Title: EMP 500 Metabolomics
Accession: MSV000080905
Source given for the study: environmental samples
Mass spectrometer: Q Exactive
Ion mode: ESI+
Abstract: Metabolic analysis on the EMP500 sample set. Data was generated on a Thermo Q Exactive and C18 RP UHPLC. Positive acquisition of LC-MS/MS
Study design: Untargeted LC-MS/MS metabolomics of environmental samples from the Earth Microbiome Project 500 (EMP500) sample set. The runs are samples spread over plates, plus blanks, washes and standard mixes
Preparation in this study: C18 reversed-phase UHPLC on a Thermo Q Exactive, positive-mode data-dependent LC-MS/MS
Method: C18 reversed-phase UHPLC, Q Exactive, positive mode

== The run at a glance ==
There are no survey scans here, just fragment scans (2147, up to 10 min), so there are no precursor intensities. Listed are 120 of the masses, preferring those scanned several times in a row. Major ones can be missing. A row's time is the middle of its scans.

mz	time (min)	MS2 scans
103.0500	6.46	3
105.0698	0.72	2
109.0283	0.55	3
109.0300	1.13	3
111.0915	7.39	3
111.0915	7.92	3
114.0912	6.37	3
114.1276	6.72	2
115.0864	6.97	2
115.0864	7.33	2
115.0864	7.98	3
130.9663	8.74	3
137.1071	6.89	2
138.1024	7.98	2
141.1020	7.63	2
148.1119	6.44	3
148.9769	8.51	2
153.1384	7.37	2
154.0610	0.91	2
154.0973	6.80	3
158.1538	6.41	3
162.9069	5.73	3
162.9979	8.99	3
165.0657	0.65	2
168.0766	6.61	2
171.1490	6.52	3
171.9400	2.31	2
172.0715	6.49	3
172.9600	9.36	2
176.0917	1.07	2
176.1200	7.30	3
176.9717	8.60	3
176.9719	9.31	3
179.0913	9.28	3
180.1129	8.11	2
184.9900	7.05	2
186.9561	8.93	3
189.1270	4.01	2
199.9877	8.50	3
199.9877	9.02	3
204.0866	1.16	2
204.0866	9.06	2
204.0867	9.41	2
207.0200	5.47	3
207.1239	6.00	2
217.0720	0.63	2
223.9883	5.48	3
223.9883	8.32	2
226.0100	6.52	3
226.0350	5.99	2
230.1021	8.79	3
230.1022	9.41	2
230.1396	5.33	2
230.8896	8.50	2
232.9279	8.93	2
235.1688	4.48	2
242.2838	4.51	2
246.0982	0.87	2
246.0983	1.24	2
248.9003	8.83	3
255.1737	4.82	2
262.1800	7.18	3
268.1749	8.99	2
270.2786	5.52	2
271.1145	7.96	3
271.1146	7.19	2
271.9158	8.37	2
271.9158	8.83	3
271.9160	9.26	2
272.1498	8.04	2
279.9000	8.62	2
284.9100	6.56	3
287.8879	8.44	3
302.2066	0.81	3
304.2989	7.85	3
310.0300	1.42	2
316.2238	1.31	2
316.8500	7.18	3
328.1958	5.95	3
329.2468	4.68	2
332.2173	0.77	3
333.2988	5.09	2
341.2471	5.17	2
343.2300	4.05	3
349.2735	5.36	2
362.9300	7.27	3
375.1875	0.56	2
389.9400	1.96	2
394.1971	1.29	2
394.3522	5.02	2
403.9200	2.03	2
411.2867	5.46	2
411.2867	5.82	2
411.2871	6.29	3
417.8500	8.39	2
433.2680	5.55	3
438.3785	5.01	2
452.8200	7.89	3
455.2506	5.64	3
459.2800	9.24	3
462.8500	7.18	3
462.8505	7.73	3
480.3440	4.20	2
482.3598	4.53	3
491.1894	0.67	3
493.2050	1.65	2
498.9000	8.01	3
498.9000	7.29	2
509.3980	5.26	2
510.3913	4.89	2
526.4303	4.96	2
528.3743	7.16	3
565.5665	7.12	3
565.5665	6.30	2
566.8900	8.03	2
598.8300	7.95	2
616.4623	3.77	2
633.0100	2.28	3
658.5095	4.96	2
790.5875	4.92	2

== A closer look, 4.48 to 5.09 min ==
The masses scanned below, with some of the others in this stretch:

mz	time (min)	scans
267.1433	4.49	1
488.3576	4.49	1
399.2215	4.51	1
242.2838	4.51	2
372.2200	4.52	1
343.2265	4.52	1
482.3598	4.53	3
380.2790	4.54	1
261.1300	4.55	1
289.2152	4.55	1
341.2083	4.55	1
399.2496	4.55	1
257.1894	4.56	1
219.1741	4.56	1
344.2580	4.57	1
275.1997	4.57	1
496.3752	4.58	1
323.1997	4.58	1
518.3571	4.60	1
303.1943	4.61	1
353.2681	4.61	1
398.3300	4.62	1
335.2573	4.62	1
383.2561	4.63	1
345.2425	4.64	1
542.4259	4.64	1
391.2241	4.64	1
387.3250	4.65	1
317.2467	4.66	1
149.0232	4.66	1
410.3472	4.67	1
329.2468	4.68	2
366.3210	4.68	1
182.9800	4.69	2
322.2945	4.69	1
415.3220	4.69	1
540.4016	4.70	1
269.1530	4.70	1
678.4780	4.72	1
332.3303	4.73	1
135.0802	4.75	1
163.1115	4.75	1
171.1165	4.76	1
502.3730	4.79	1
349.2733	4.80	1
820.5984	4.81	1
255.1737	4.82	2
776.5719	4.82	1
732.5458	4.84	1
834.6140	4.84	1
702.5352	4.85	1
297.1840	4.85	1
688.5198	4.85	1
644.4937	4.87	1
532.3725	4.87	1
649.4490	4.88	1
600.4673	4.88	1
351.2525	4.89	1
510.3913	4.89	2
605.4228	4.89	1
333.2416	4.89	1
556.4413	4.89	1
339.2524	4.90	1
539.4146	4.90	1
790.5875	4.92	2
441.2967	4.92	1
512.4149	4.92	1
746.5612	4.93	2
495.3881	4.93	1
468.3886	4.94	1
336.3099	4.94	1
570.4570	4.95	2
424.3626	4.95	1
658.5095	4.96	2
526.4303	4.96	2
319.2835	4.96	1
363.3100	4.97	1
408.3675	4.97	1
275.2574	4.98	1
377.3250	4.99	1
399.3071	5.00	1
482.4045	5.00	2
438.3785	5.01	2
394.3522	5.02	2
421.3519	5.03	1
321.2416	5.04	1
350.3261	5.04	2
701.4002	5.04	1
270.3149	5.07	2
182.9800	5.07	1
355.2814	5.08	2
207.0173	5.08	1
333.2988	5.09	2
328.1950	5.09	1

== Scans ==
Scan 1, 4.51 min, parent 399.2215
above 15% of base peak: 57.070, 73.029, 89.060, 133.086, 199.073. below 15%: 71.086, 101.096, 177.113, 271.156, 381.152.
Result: C17H35O10+; most likely C17H34O10 as [M+H]+. No structure assigned.
Assigned peaks:
  m/z 57.070 C4H9+
  m/z 71.086 C5H11+
  m/z 73.029 C3H5O2+
  m/z 89.060 C4H9O2+
  m/z 101.096 C6H13O+
  m/z 133.086 C6H13O3+
  m/z 177.113 C8H17O4+
Possible structures for C17H34O10 [M+H]+ (probability):
  O=COCCOCCOCCOCCOCCOCCOCCOCCO (in silico) (0.17)
  O=C(O)CCOCCOCCOCCOCCOCCOCCOCCO (0.15)
  not listed (0.68)

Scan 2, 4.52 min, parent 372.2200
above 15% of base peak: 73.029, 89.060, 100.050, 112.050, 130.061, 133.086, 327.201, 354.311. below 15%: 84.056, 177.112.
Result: Fragments with one fitting formula: 133.086 C6H13O3+, 112.050 C4H6N3O+, 100.050 C3H6N3O+, 89.060 C4H9O2+, 84.056 C3H6N3+, 73.029 C3H5O2+. Often a marker: 133.086 (polyethylene glycol unit), 89.060 (polyethylene glycol unit); isomers are possible.

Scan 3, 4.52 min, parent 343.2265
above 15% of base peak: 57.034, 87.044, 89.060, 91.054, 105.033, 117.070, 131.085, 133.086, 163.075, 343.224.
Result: Composition C22H31O3+; not identified further.
Assigned peaks:
  m/z 57.034 C3H5O+
  m/z 87.044 C4H7O2+
  m/z 91.054 C7H7+
  m/z 105.033 C7H5O+
  m/z 117.070 C9H9+
  m/z 131.085 C10H11+
  m/z 163.075 C10H11O2+
  m/z 343.224 precursor

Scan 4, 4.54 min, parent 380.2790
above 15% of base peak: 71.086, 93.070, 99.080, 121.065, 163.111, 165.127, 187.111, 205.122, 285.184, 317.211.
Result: Tentative composition C22H38NO4+.
Assigned peaks:
  m/z 71.086 C5H11+
  m/z 93.070 C7H9+
  m/z 99.080 C6H11O+
  m/z 121.065 C8H9O+
  m/z 163.111 C11H15O+
  m/z 165.127 C11H17O+
  m/z 187.111 C13H15O+
  m/z 205.122 C13H17O2+
  m/z 285.184 C19H25O2+
  m/z 317.211 C20H29O3+

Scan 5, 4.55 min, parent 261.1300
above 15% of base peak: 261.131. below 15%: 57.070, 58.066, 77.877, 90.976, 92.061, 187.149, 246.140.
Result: Composition C10H22NaO6+; not identified further. This ion alone may not settle the call.

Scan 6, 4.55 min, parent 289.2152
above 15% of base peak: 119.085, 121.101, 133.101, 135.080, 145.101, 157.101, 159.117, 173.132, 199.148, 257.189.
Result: Composition C19H29O2+; not identified further.
Assigned peaks:
  m/z 119.085 C9H11+
  m/z 121.101 C9H13+
  m/z 133.101 C10H13+
  m/z 135.080 C9H11O+
  m/z 145.101 C11H13+
  m/z 157.101 C12H13+
  m/z 159.117 C12H15+
  m/z 173.132 C13H17+
  m/z 199.148 C15H19+
  m/z 257.189 C18H25O+

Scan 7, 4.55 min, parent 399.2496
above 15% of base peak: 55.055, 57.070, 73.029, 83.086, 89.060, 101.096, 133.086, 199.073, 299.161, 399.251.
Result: Likely Tri(butoxyethyl)phosphate, CCCCOCCOP(=O)(OCCOCCCC)OCCOCCCC (C18H39O7P, [M+H]+).
Assigned peaks:
  m/z 55.055 C4H7+
  m/z 57.070 C4H9+
  m/z 73.029 C3H5O2+
  m/z 83.086 C6H11+
  m/z 89.060 C4H9O2+
  m/z 101.096 C6H13O+
  m/z 133.086 C6H13O3+
  m/z 199.073 C6H16O5P+
  m/z 299.161 C12H28O6P+
  m/z 399.251 precursor
Possible structures for C18H39O7P [M+H]+ (probability):
  Tri(butoxyethyl)phosphate, CCCCOCCOP(=O)(OCCOCCCC)OCCOCCCC (0.86)
  not listed (0.14)

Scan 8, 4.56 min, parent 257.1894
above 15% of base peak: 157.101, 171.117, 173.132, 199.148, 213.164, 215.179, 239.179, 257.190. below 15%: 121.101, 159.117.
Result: Composition C18H25O+; not identified further. Class: Prenol lipids.
Assigned peaks:
  m/z 121.101 C9H13+
  m/z 157.101 C12H13+
  m/z 159.117 C12H15+
  m/z 171.117 C13H15+
  m/z 173.132 C13H17+
  m/z 199.148 C15H19+
  m/z 213.164 C16H21+
  m/z 215.179 C16H23+
  m/z 239.179 C18H23+
  m/z 257.190 precursor

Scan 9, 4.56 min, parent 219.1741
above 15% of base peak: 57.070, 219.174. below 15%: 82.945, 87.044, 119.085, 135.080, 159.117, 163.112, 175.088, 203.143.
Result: C15H23O+; most likely C15H22O as [M+H]+. No structure assigned.
Assigned peaks:
  m/z 57.070 C4H9+
  m/z 119.085 C9H11+
  m/z 135.080 C9H11O+
  m/z 159.117 C12H15+
  m/z 163.112 C11H15O+
  m/z 203.143 C14H19O+
  m/z 219.174 precursor
Possible structures (probability):
  3,5-Di-tert-butylbenzaldehyde, CC(C)(C)c1cc(C=O)cc(C(C)(C)C)c1 as [M+H]+ (0.35)
  3,5-Di-tert-butyl-4-hydroxybenzyl alcohol, CC(C)(C)c1cc(CO)cc(C(C)(C)C)c1O as [M+H-H2O]+ (0.08)
  not listed (0.57)

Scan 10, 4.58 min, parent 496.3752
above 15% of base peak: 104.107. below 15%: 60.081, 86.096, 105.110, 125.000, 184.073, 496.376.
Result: Probably LPC O-17:0, C25H54NO6P, as [M+H]+.
Assigned peaks:
  m/z 60.081 C3H10N+
  m/z 86.096 C5H12N+
  m/z 104.107 C5H14NO+
  m/z 125.000 C2H6O4P+
  m/z 184.073 C5H15NO4P+
  m/z 496.376 precursor

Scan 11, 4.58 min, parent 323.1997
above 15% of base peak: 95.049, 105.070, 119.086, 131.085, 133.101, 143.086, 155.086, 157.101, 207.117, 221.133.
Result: Composition C22H27O2+; not identified further.
Assigned peaks:
  m/z 95.049 C6H7O+
  m/z 105.070 C8H9+
  m/z 119.086 C9H11+
  m/z 131.085 C10H11+
  m/z 133.101 C10H13+
  m/z 143.086 C11H11+
  m/z 155.086 C12H11+
  m/z 157.101 C12H13+
  m/z 207.117 C16H15+
  m/z 221.133 C17H17+

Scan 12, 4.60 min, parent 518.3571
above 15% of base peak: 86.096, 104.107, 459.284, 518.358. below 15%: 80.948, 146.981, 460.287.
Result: Elutes with scan 10, and the two masses fit one molecule, C25H54NO6P, as [M+H]+ there and [M+Na]+ here. Probably LPC O-17:0, C25H54NO6P, as [M+Na]+.
Assigned peaks:
  m/z 86.096 C5H12N+
  m/z 104.107 C5H14NO+
  m/z 146.981 C2H5NaO4P+
  m/z 459.284 C22H45NaO6P+
  m/z 518.358 precursor

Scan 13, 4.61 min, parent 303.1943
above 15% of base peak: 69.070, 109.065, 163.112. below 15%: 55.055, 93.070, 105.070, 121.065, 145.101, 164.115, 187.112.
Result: Composition C19H27O3+; not identified further.
Assigned peaks:
  m/z 55.055 C4H7+
  m/z 69.070 C5H9+
  m/z 93.070 C7H9+
  m/z 105.070 C8H9+
  m/z 109.065 C7H9O+
  m/z 121.065 C8H9O+
  m/z 145.101 C11H13+
  m/z 163.112 C11H15O+
  m/z 187.112 C13H15O+

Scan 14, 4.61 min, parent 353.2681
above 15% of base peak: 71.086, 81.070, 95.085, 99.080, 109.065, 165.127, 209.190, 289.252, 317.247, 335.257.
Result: C21H37O4+; most likely C21H36O4 as [M+H]+. No structure assigned.
Assigned peaks:
  m/z 71.086 C5H11+
  m/z 81.070 C6H9+
  m/z 95.085 C7H11+
  m/z 99.080 C6H11O+
  m/z 109.065 C7H9O+
  m/z 165.127 C11H17O+
  m/z 209.190 C14H25O+
  m/z 289.252 C20H33O+
  m/z 317.247 C21H33O2+
  m/z 335.257 C21H35O3+

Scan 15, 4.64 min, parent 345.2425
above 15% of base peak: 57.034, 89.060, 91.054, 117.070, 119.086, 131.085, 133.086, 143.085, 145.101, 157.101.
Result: Composition C22H33O3+; not identified further.
Assigned peaks:
  m/z 57.034 C3H5O+
  m/z 91.054 C7H7+
  m/z 117.070 C9H9+
  m/z 119.086 C9H11+
  m/z 131.085 C10H11+
  m/z 143.085 C11H11+
  m/z 145.101 C11H13+
  m/z 157.101 C12H13+

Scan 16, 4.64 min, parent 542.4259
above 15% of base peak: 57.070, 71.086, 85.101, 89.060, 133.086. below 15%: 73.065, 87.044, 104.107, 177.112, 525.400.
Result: Composition C27H60NO9+; not identified further. Class: Organooxygen compounds.
Assigned peaks:
  m/z 57.070 C4H9+
  m/z 71.086 C5H11+
  m/z 73.065 C4H9O+
  m/z 85.101 C6H13+
  m/z 87.044 C4H7O2+
  m/z 89.060 C4H9O2+
  m/z 133.086 C6H13O3+
  m/z 177.112 C8H17O4+
  m/z 525.400 C27H57O9+

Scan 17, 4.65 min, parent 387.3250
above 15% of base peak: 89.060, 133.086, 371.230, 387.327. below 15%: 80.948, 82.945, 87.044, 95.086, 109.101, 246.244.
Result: Fragments with one fitting formula: 133.086 C6H13O3+, 109.101 C8H13+, 95.086 C7H11+, 89.060 C4H9O2+, 87.044 C4H7O2+. Often a marker: 133.086 (polyethylene glycol unit), 89.060 (polyethylene glycol unit); isomers are possible.

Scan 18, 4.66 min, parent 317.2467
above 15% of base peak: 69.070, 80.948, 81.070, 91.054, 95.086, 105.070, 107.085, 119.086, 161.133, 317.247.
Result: Elutes with scan 14, and the two masses fit one molecule, C21H36O4, as [M+H]+ there and [M+H-2H2O]+ here. The ion is then C21H33O2+.
Assigned peaks:
  m/z 69.070 C5H9+
  m/z 81.070 C6H9+
  m/z 91.054 C7H7+
  m/z 95.086 C7H11+
  m/z 105.070 C8H9+
  m/z 107.085 C8H11+
  m/z 119.086 C9H11+
  m/z 161.133 C12H17+
  m/z 317.247 precursor

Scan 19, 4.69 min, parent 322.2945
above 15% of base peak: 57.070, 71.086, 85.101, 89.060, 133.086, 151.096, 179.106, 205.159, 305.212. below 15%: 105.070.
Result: C17H40NO4+; most likely C17H36O4 as [M+NH4]+. No structure assigned. Class: Organooxygen compounds.
Assigned peaks:
  m/z 57.070 C4H9+
  m/z 71.086 C5H11+
  m/z 85.101 C6H13+
  m/z 105.070 C8H9+
  m/z 151.096 C6H15O4+
Possible structures for C17H36O4 [M+NH4]+ (probability):
  2-[2-(2-undecoxyethoxy)ethoxy]ethanol, CCCCCCCCCCCOCCOCCOCCO (0.44)
  2-[2-[2-(8-methyldecoxy)ethoxy]ethoxy]ethanol, CCC(C)CCCCCCCOCCOCCOCCO (0.04)
  not listed (0.52)

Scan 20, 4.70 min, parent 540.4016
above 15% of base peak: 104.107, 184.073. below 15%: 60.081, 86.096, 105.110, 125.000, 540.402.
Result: Composition C27H59NO7P+; not identified further. Class: Glycerophospholipids.
Assigned peaks:
  m/z 86.096 C5H12N+
  m/z 104.107 C5H14NO+
  m/z 125.000 C2H6O4P+
  m/z 184.073 C5H15NO4P+
  m/z 540.402 precursor

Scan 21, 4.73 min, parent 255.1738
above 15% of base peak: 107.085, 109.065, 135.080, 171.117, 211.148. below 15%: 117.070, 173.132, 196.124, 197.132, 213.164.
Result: Composition C18H23O+; not identified further.
Assigned peaks:
  m/z 107.085 C8H11+
  m/z 109.065 C7H9O+
  m/z 117.070 C9H9+
  m/z 135.080 C9H11O+
  m/z 171.117 C13H15+
  m/z 173.132 C13H17+
  m/z 196.124 C15H16+•
  m/z 197.132 C15H17+
  m/z 211.148 C16H19+
  m/z 213.164 C16H21+

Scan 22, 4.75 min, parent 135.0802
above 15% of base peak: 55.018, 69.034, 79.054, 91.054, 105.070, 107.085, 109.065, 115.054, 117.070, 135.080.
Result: Composition C9H11O+; not identified further. Possibly formed in the source.
Assigned peaks:
  m/z 55.018 C3H3O+
  m/z 69.034 C4H5O+
  m/z 79.054 C6H7+
  m/z 91.054 C7H7+
  m/z 105.070 C8H9+
  m/z 107.085 C8H11+
  m/z 109.065 C7H9O+
  m/z 117.070 C9H9+
  m/z 135.080 precursor

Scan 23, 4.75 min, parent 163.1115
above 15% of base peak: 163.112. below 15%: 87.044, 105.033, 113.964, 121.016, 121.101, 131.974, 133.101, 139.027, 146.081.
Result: Composition C11H15O+; not identified further.

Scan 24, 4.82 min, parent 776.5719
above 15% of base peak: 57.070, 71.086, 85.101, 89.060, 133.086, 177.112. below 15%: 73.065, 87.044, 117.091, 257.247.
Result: C38H82NO14+; most likely C38H78O14 as [M+NH4]+. No structure assigned. Class: Organooxygen compounds.
Assigned peaks:
  m/z 57.070 C4H9+
  m/z 71.086 C5H11+
  m/z 73.065 C4H9O+
  m/z 85.101 C6H13+
  m/z 87.044 C4H7O2+
  m/z 89.060 C4H9O2+
  m/z 117.091 C6H13O2+
  m/z 133.086 C6H13O3+
  m/z 177.112 C8H17O4+
  m/z 257.247 C16H33O2+
Possible structures for C38H78O14 [M+NH4]+ (probability):
  CCCCCCCCCCCCOCCOCCOCCOCCOCCOCCOCCOCCOCCOCCOCCOCCOCCO (0.47)
  not listed (0.53)

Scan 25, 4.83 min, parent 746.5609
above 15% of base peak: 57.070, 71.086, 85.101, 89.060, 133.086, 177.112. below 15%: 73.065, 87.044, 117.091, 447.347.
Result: C37H80NO13+; most likely C37H76O13 as [M+NH4]+. No structure assigned. Class: Organooxygen compounds.
Assigned peaks:
  m/z 57.070 C4H9+
  m/z 71.086 C5H11+
  m/z 73.065 C4H9O+
  m/z 85.101 C6H13+
  m/z 87.044 C4H7O2+
  m/z 89.060 C4H9O2+
  m/z 117.091 C6H13O2+
  m/z 133.086 C6H13O3+
  m/z 177.112 C8H17O4+

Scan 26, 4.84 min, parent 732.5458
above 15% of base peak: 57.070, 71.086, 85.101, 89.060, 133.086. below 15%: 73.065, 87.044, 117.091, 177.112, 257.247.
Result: C36H78NO13+; most likely C36H74O13 as [M+NH4]+. No structure assigned. Class: Organooxygen compounds.
Assigned peaks:
  m/z 57.070 C4H9+
  m/z 71.086 C5H11+
  m/z 73.065 C4H9O+
  m/z 85.101 C6H13+
  m/z 87.044 C4H7O2+
  m/z 89.060 C4H9O2+
  m/z 117.091 C6H13O2+
  m/z 133.086 C6H13O3+
  m/z 177.112 C8H17O4+
  m/z 257.247 C16H33O2+
Possible structures for C36H74O13 [M+NH4]+ (probability):
  CCCCCCCCCCCCOCCOCCOCCOCCOCCOCCOCCOCCOCCOCCOCCOCCO (0.46)
  not listed (0.54)

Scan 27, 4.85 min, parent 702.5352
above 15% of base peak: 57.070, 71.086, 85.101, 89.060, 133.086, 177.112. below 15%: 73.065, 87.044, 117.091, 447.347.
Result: C35H76NO12+; most likely C35H72O12 as [M+NH4]+. No structure assigned. Class: Organooxygen compounds.
Assigned peaks:
  m/z 57.070 C4H9+
  m/z 71.086 C5H11+
  m/z 73.065 C4H9O+
  m/z 85.101 C6H13+
  m/z 87.044 C4H7O2+
  m/z 89.060 C4H9O2+
  m/z 117.091 C6H13O2+
  m/z 133.086 C6H13O3+
  m/z 177.112 C8H17O4+

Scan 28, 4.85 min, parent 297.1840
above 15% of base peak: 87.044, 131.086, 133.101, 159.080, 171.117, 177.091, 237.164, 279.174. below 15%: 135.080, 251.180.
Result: C20H25O2+; most likely C20H24O2 as [M+H]+. No structure assigned. Class: Prenol lipids.
Assigned peaks:
  m/z 87.044 C4H7O2+
  m/z 131.086 C10H11+
  m/z 133.101 C10H13+
  m/z 135.080 C9H11O+
  m/z 159.080 C11H11O+
  m/z 171.117 C13H15+
  m/z 177.091 C11H13O2+
  m/z 237.164 C18H21+
  m/z 251.180 C19H23+
  m/z 279.174 C20H23O+

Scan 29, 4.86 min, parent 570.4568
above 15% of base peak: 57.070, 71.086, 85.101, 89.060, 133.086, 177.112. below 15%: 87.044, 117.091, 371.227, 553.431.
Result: Tentatively CCCCCCCCCCCCCOCCOCCOCCOCCOCCOCCOCCOCCO or a related isomer (C29H60O9, [M+NH4]+). Class: Organooxygen compounds.
Assigned peaks:
  m/z 57.070 C4H9+
  m/z 71.086 C5H11+
  m/z 85.101 C6H13+
  m/z 87.044 C4H7O2+
  m/z 89.060 C4H9O2+
  m/z 117.091 C6H13O2+
  m/z 133.086 C6H13O3+
  m/z 177.112 C8H17O4+
  m/z 371.227 C16H35O9+
  m/z 553.431 C29H61O9+
Possible structures for C29H60O9 [M+NH4]+ (probability):
  CCCCCCCCCCCCCOCCOCCOCCOCCOCCOCCOCCOCCO (0.41)
  CC(C)CCCCCCCCCCOCCOCCOCCOCCOCCOCCOCCOCCO (0.10)
  not listed (0.49)

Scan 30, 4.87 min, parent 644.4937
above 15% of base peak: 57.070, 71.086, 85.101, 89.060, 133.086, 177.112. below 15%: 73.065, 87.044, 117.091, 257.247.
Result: Tentatively CCCCCCCCCCCCOCCOCCOCCOCCOCCOCCOCCOCCOCCOCCO or a related isomer (C32H66O11, [M+NH4]+). Class: Organooxygen compounds.
Assigned peaks:
  m/z 57.070 C4H9+
  m/z 71.086 C5H11+
  m/z 73.065 C4H9O+
  m/z 85.101 C6H13+
  m/z 87.044 C4H7O2+
  m/z 89.060 C4H9O2+
  m/z 117.091 C6H13O2+
  m/z 133.086 C6H13O3+
  m/z 177.112 C8H17O4+
  m/z 257.247 C16H33O2+

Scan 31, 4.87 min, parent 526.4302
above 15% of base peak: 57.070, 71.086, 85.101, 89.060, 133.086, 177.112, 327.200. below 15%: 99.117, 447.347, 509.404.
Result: Tentatively CCCCCCCCCCCCCOCCOCCOCCOCCOCCOCCOCCO or a related isomer (C27H56O8, [M+NH4]+). Class: Organooxygen compounds.
Assigned peaks:
  m/z 57.070 C4H9+
  m/z 71.086 C5H11+
  m/z 85.101 C6H13+
  m/z 99.117 C7H15+
  m/z 327.200 C14H31O8+
  m/z 509.404 C27H57O8+

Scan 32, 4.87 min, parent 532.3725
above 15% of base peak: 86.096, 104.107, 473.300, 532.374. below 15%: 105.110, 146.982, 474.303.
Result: Lipid LPC O-18:0 (C26H56NO6P, [M+Na]+), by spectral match. Branching and the place of the chain on the backbone are not determined. (ether lysophosphatidylcholine).
Assigned peaks:
  m/z 86.096 C5H12N+
  m/z 104.107 C5H14NO+
  m/z 146.982 C2H5NaO4P+
  m/z 473.300 C23H47NaO6P+
  m/z 532.374 precursor

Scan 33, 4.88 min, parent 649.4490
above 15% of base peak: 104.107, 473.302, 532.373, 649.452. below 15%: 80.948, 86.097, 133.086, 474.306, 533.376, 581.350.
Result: Appears at about the same time as scan 30, and the two masses fit one molecule, C32H66O11, as [M+NH4]+ there and [M+Na]+ here. From this scan alone: Fragments with one fitting formula: 104.107 C5H14NO+, 86.097 C5H12N+. Often a marker: 104.107 (choline); isomers are possible.

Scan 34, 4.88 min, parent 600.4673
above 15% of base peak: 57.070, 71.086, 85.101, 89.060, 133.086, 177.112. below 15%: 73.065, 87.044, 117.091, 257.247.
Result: Putatively Polidocanol (C30H62O10, [M+NH4]+): CCCCCCCCCCCCOCCOCCOCCOCCOCCOCCOCCOCCOCCO Branching and double-bond position are not determined by this spectrum. Belongs to Organooxygen compounds.
Assigned peaks:
  m/z 57.070 C4H9+
  m/z 71.086 C5H11+
  m/z 73.065 C4H9O+
  m/z 85.101 C6H13+
  m/z 87.044 C4H7O2+
  m/z 89.060 C4H9O2+
  m/z 117.091 C6H13O2+
  m/z 133.086 C6H13O3+
  m/z 177.112 C8H17O4+
  m/z 257.247 C16H33O2+

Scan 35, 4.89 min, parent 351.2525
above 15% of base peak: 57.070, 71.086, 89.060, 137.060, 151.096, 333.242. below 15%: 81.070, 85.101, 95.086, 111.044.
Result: Composition C21H35O4+; not identified further.
Assigned peaks:
  m/z 57.070 C4H9+
  m/z 71.086 C5H11+
  m/z 81.070 C6H9+
  m/z 85.101 C6H13+
  m/z 95.086 C7H11+
  m/z 111.044 C6H7O2+
  m/z 137.060 C8H9O2+
  m/z 151.096 C6H15O4+
  m/z 333.242 C21H33O3+

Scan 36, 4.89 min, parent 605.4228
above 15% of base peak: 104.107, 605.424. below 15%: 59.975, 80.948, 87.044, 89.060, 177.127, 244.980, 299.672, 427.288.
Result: Elutes with scan 34, and the two masses fit one molecule, C30H62O10, as [M+NH4]+ there and [M+Na]+ here. So this ion is probably C30H62NaO10+.

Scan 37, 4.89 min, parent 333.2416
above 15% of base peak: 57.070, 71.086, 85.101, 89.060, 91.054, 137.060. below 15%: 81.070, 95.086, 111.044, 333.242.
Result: Composition C21H33O3+; not identified further.
Assigned peaks:
  m/z 57.070 C4H9+
  m/z 71.086 C5H11+
  m/z 81.070 C6H9+
  m/z 85.101 C6H13+
  m/z 91.054 C7H7+
  m/z 95.086 C7H11+
  m/z 111.044 C6H7O2+
  m/z 137.060 C8H9O2+
  m/z 333.242 precursor

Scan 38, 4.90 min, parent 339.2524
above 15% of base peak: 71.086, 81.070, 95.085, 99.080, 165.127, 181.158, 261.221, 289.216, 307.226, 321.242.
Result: C20H35O4+; most likely C20H34O4 as [M+H]+. No structure assigned.
Assigned peaks:
  m/z 71.086 C5H11+
  m/z 81.070 C6H9+
  m/z 95.085 C7H11+
  m/z 99.080 C6H11O+
  m/z 165.127 C11H17O+
  m/z 181.158 C12H21O+
  m/z 261.221 C18H29O+
  m/z 289.216 C19H29O2+
  m/z 307.226 C19H31O3+
  m/z 321.242 C20H33O3+

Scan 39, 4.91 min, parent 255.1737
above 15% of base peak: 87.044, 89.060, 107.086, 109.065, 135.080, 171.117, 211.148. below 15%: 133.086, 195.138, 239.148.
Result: Tentative composition C18H23O+.
Assigned peaks:
  m/z 107.086 C8H11+
  m/z 109.065 C7H9O+
  m/z 135.080 C9H11O+
  m/z 171.117 C13H15+
  m/z 211.148 C16H19+

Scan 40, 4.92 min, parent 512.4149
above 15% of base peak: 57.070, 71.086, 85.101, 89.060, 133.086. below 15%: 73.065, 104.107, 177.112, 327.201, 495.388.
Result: Composition C26H58NO8+; not identified further. Class: Organooxygen compounds.
Assigned peaks:
  m/z 57.070 C4H9+
  m/z 71.086 C5H11+
  m/z 73.065 C4H9O+
  m/z 85.101 C6H13+
  m/z 89.060 C4H9O2+
  m/z 133.086 C6H13O3+
  m/z 177.112 C8H17O4+
  m/z 327.201 C14H31O8+
  m/z 495.388 C26H55O8+

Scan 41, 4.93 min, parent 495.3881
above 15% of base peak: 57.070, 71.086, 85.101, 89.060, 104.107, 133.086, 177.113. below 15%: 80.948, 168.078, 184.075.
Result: C26H55O8+; most likely C26H54O8 as [M+H]+. No structure assigned. Class: Organooxygen compounds.
Assigned peaks:
  m/z 57.070 C4H9+
  m/z 71.086 C5H11+
  m/z 85.101 C6H13+
  m/z 89.060 C4H9O2+
  m/z 133.086 C6H13O3+
  m/z 177.113 C8H17O4+
Possible structures for C26H54O8 [M+H]+ (probability):
  Dodecylheptaglycol, CCCCCCCCCCCCOCCOCCOCCOCCOCCOCCOCCO (0.50)
  not listed (0.50)

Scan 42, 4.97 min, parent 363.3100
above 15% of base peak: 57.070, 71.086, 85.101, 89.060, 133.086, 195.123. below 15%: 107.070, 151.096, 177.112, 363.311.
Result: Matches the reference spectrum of 3,6,9,12-Tetraoxatetracosan-1-ol. Formula C20H42O5, ion [M+H]+, structure CCCCCCCCCCCCOCCOCCOCCOCCO. Chain, branch and double-bond positions are not determined.
Assigned peaks:
  m/z 57.070 C4H9+
  m/z 71.086 C5H11+
  m/z 85.101 C6H13+
  m/z 107.070 C4H11O3+
  m/z 151.096 C6H15O4+
  m/z 195.123 C8H19O5+
  m/z 363.311 precursor

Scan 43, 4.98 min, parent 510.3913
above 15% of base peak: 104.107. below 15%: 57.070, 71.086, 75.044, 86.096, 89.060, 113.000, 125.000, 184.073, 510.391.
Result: Appears at about the same time as scan 32, and together they fit one molecule, C26H56NO6P, as [M+Na]+ there and [M+H]+ here. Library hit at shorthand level: LPC O-18:0 | C26H56NO6P | [M+H]+. (ether lysophosphatidylcholine).
Assigned peaks:
  m/z 57.070 C4H9+
  m/z 71.086 C5H11+
  m/z 75.044 C3H7O2+
  m/z 86.096 C5H12N+
  m/z 104.107 C5H14NO+
  m/z 125.000 C2H6O4P+
  m/z 184.073 C5H15NO4P+
  m/z 510.391 precursor

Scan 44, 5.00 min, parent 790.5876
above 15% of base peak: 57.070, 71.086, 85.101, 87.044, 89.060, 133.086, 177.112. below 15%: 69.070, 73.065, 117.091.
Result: C39H84NO14+; most likely C39H80O14 as [M+NH4]+. No structure assigned. Class: Organooxygen compounds.
Assigned peaks:
  m/z 57.070 C4H9+
  m/z 69.070 C5H9+
  m/z 71.086 C5H11+
  m/z 73.065 C4H9O+
  m/z 85.101 C6H13+
  m/z 87.044 C4H7O2+
  m/z 89.060 C4H9O2+
  m/z 117.091 C6H13O2+
  m/z 133.086 C6H13O3+
  m/z 177.112 C8H17O4+
Possible structures for C39H80O14 [M+NH4]+ (probability):
  CCCCCCCCCCCCCOCCOCCOCCOCCOCCOCCOCCOCCOCCOCCOCCOCCOCCO (0.26)
  CC(C)CCCCCCCCCCOCCOCCOCCOCCOCCOCCOCCOCCOCCOCCOCCOCCOCCO (0.05)
  not listed (0.69)

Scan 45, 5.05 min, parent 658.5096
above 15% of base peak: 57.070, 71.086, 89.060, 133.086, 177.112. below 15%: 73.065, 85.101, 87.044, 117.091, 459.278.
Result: Tentatively C13-Alcohol-10-ethoxylate, CCCCCCCCCCCCCOCCOCCOCCOCCOCCOCCOCCOCCOCCOCCO or a related isomer (C33H68O11, [M+NH4]+). Class: Organooxygen compounds.
Assigned peaks:
  m/z 57.070 C4H9+
  m/z 71.086 C5H11+
  m/z 85.101 C6H13+
  m/z 87.044 C4H7O2+
  m/z 89.060 C4H9O2+
  m/z 117.091 C6H13O2+
  m/z 133.086 C6H13O3+
  m/z 177.112 C8H17O4+
  m/z 459.278 C20H43O11+
Possible structures for C33H68O11 [M+NH4]+ (probability):
  C13-Alcohol-10-ethoxylate, CCCCCCCCCCCCCOCCOCCOCCOCCOCCOCCOCCOCCOCCOCCO (0.38)
  CC(C)CCCCCCCCCCOCCOCCOCCOCCOCCOCCOCCOCCOCCOCCO (0.04)
  not listed (0.58)

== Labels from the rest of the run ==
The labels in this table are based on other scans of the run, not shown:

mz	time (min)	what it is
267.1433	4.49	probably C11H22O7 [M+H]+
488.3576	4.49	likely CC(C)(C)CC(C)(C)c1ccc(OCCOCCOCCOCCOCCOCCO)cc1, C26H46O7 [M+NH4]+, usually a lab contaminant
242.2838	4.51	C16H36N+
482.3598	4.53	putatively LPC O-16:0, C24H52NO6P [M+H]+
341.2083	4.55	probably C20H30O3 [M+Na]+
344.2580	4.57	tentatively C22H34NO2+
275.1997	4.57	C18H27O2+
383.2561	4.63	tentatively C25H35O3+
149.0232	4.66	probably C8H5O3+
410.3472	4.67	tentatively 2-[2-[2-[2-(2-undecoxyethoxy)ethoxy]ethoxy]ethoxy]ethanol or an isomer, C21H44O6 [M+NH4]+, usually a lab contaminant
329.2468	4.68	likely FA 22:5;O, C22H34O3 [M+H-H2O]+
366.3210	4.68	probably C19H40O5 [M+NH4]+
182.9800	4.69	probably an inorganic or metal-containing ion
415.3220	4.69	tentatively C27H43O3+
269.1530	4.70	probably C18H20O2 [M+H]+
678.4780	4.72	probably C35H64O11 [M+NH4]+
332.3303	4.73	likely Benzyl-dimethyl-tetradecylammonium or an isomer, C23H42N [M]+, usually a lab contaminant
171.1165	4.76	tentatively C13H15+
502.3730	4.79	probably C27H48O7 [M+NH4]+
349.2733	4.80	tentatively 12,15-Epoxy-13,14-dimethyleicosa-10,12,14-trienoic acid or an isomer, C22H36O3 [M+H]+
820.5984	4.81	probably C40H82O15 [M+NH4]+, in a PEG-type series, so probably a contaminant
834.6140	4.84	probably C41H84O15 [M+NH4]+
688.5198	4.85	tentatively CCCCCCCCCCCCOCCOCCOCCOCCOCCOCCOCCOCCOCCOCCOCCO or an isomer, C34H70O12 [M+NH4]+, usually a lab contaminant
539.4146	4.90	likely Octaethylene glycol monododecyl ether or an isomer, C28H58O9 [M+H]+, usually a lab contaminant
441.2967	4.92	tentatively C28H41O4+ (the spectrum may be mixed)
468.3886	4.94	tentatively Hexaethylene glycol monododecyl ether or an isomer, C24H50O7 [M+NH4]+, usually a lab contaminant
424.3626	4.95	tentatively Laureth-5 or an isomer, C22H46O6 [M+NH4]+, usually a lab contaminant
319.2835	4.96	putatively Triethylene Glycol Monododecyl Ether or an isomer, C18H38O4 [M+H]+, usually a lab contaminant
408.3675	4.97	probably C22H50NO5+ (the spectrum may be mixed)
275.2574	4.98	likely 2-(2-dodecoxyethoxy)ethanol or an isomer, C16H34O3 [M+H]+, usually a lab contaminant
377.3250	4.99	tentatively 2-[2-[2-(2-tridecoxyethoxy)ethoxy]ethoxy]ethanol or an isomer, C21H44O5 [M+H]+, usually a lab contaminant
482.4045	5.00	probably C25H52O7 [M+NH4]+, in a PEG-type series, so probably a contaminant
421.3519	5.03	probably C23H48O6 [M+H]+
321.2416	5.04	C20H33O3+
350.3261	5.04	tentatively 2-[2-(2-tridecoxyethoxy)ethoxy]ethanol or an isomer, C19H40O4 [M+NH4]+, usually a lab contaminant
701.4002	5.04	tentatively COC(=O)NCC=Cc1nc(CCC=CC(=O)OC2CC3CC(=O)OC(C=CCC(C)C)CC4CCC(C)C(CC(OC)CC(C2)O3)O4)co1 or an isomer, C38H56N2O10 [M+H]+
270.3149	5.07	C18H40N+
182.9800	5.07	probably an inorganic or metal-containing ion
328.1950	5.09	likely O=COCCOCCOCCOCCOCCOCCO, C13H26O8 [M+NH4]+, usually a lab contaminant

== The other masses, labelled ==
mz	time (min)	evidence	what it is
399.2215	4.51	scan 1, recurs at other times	probably C17H34O10 [M+H]+ (perhaps background, or a peak's tail)
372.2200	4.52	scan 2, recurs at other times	unknown (perhaps background, or a peak's tail)
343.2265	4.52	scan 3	C22H31O3+
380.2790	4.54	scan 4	tentatively C22H38NO4+
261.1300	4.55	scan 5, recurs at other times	probably C10H22NaO6+ (perhaps background, or a peak's tail)
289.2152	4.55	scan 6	C19H29O2+
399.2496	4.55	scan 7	likely Tri(butoxyethyl)phosphate, C18H39O7P [M+H]+, usually a lab contaminant
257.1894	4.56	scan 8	C18H25O+
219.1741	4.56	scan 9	probably C15H22O [M+H]+
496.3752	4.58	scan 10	likely LPC O-17:0, C25H54NO6P [M+H]+
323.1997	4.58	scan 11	C22H27O2+
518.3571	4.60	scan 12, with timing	probably [M+Na]+ of the molecule that gives 496.3752 (likely LPC O-17:0)
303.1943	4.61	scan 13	C19H27O3+
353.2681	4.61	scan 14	probably C21H36O4 [M+H]+
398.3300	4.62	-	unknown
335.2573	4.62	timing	probably [M+H-H2O]+ of the molecule that gives 353.2681 (C21H36O4)
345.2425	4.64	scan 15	C22H33O3+
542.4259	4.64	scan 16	C27H60NO9+
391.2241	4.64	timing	probably [M+K]+ of the molecule that gives 353.2681 (C21H36O4)
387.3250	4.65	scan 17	unknown
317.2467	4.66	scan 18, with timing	probably [M+H-2H2O]+ of the molecule that gives 353.2681 (C21H36O4)
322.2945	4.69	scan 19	probably C17H36O4 [M+NH4]+
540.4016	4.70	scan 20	C27H59NO7P+
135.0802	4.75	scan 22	C9H11O+
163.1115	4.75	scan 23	probably C11H15O+
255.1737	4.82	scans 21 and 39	C18H23O+
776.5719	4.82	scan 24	probably C38H78O14 [M+NH4]+, in a PEG-type series, so probably a contaminant
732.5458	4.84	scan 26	probably C36H74O13 [M+NH4]+, in a PEG-type series, so probably a contaminant
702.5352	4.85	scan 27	probably C35H72O12 [M+NH4]+
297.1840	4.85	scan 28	probably C20H24O2 [M+H]+
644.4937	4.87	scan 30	tentatively CCCCCCCCCCCCOCCOCCOCCOCCOCCOCCOCCOCCOCCOCCO or an isomer, C32H66O11 [M+NH4]+, usually a lab contaminant
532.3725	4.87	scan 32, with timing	probably [M+Na]+ of the molecule that gives 510.3913 (putatively LPC O-18:0)
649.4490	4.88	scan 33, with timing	probably [M+Na]+ of the molecule that gives 644.4937 (tentatively CCCCCCCCCCCCOCCOCCOCCOCCOCCOCCOCCOCCOCCOCCO or an isomer), usually a lab contaminant
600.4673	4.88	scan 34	putatively Polidocanol or an isomer, C30H62O10 [M+NH4]+, usually a lab contaminant
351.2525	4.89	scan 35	C21H35O4+
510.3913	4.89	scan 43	putatively LPC O-18:0, C26H56NO6P [M+H]+
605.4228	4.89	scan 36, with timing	probably [M+Na]+ of the molecule that gives 600.4673 (putatively Polidocanol or an isomer), usually a lab contaminant
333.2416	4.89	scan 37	C21H33O3+
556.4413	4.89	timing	probably [M+NH4]+ of the molecule that gives 539.4146 (likely Octaethylene glycol monododecyl ether or an isomer), usually a lab contaminant
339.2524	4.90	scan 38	probably C20H34O4 [M+H]+
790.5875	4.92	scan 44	probably C39H80O14 [M+NH4]+
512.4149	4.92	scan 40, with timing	probably [M+NH4]+ of the molecule that gives 495.3881 (C26H54O8)
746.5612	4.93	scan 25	probably C37H76O13 [M+NH4]+
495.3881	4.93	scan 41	probably C26H54O8 [M+H]+
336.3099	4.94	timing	probably [M+NH4]+ of the molecule that gives 319.2835 (putatively Triethylene Glycol Monododecyl Ether or an isomer), usually a lab contaminant
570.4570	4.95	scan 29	tentatively CCCCCCCCCCCCCOCCOCCOCCOCCOCCOCCOCCOCCO or an isomer, C29H60O9 [M+NH4]+, usually a lab contaminant
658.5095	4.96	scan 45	tentatively C13-Alcohol-10-ethoxylate or an isomer, C33H68O11 [M+NH4]+, usually a lab contaminant
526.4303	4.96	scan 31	tentatively CCCCCCCCCCCCCOCCOCCOCCOCCOCCOCCOCCO or an isomer, C27H56O8 [M+NH4]+, usually a lab contaminant
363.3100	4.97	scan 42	putatively 3,6,9,12-Tetraoxatetracosan-1-ol or an isomer, C20H42O5 [M+H]+, usually a lab contaminant
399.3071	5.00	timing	probably [M+Na]+ of the molecule that gives 377.3250 (C21H44O5), usually a lab contaminant
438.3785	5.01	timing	probably [M+NH4]+ of the molecule that gives 421.3519 (C23H48O6)
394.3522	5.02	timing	probably [M+NH4]+ of the molecule that gives 377.3250 (C21H44O5), usually a lab contaminant
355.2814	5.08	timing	probably [M+Na]+ of the molecule that gives 350.3261 (tentatively 2-[2-(2-tridecoxyethoxy)ethoxy]ethanol or an isomer), usually a lab contaminant
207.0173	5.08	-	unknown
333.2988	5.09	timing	probably [M+H]+ of the molecule that gives 350.3261 (tentatively 2-[2-(2-tridecoxyethoxy)ethoxy]ethanol or an isomer), usually a lab contaminant

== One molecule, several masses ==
- At 4.58 min, 2 masses probably come from one molecule, likely LPC O-17:0 (C25H54NO6P): 496.3752 [M+H]+ and 518.3571 [M+Na]+.
- At 4.61 min, 4 masses probably come from one molecule, C21H36O4: 353.2681 [M+H]+, 391.2241 [M+K]+, 335.2573 [M+H-H2O]+ and 317.2467 [M+H-2H2O]+.
- At 4.87 min, 2 masses probably come from one molecule, tentatively CCCCCCCCCCCCOCCOCCOCCOCCOCCOCCOCCOCCOCCOCCO or an isomer (C32H66O11), usually a lab contaminant: 644.4937 [M+NH4]+ and 649.4490 [M+Na]+.
- At 4.88 min, 2 masses probably come from one molecule, putatively Polidocanol or an isomer (C30H62O10), usually a lab contaminant: 600.4673 [M+NH4]+ and 605.4228 [M+Na]+.
- At 4.89 min, 2 masses probably come from one molecule, putatively LPC O-18:0 (C26H56NO6P): 510.3913 [M+H]+ and 532.3725 [M+Na]+.
- At 4.90 min, 2 masses probably come from one molecule, likely Octaethylene glycol monododecyl ether or an isomer (C28H58O9), usually a lab contaminant: 539.4146 [M+H]+ and 556.4413 [M+NH4]+.
- At 4.93 min, 2 masses probably come from one molecule, C26H54O8: 495.3881 [M+H]+ and 512.4149 [M+NH4]+.
- At 4.96 min, 2 masses probably come from one molecule, putatively Triethylene Glycol Monododecyl Ether or an isomer (C18H38O4), usually a lab contaminant: 319.2835 [M+H]+ and 336.3099 [M+NH4]+.
- At 4.99 min, 3 masses probably come from one molecule, tentatively 2-[2-[2-(2-tridecoxyethoxy)ethoxy]ethoxy]ethanol or an isomer (C21H44O5), usually a lab contaminant: 377.3250 [M+H]+, 399.3071 [M+Na]+ and 394.3522 [M+NH4]+.
- At 5.03 min, 2 masses probably come from one molecule, C23H48O6: 421.3519 [M+H]+ and 438.3785 [M+NH4]+.
- At 5.04 min, 3 masses probably come from one molecule, tentatively 2-[2-(2-tridecoxyethoxy)ethoxy]ethanol or an isomer (C19H40O4), usually a lab contaminant: 350.3261 [M+NH4]+, 333.2988 [M+H]+ and 355.2814 [M+Na]+.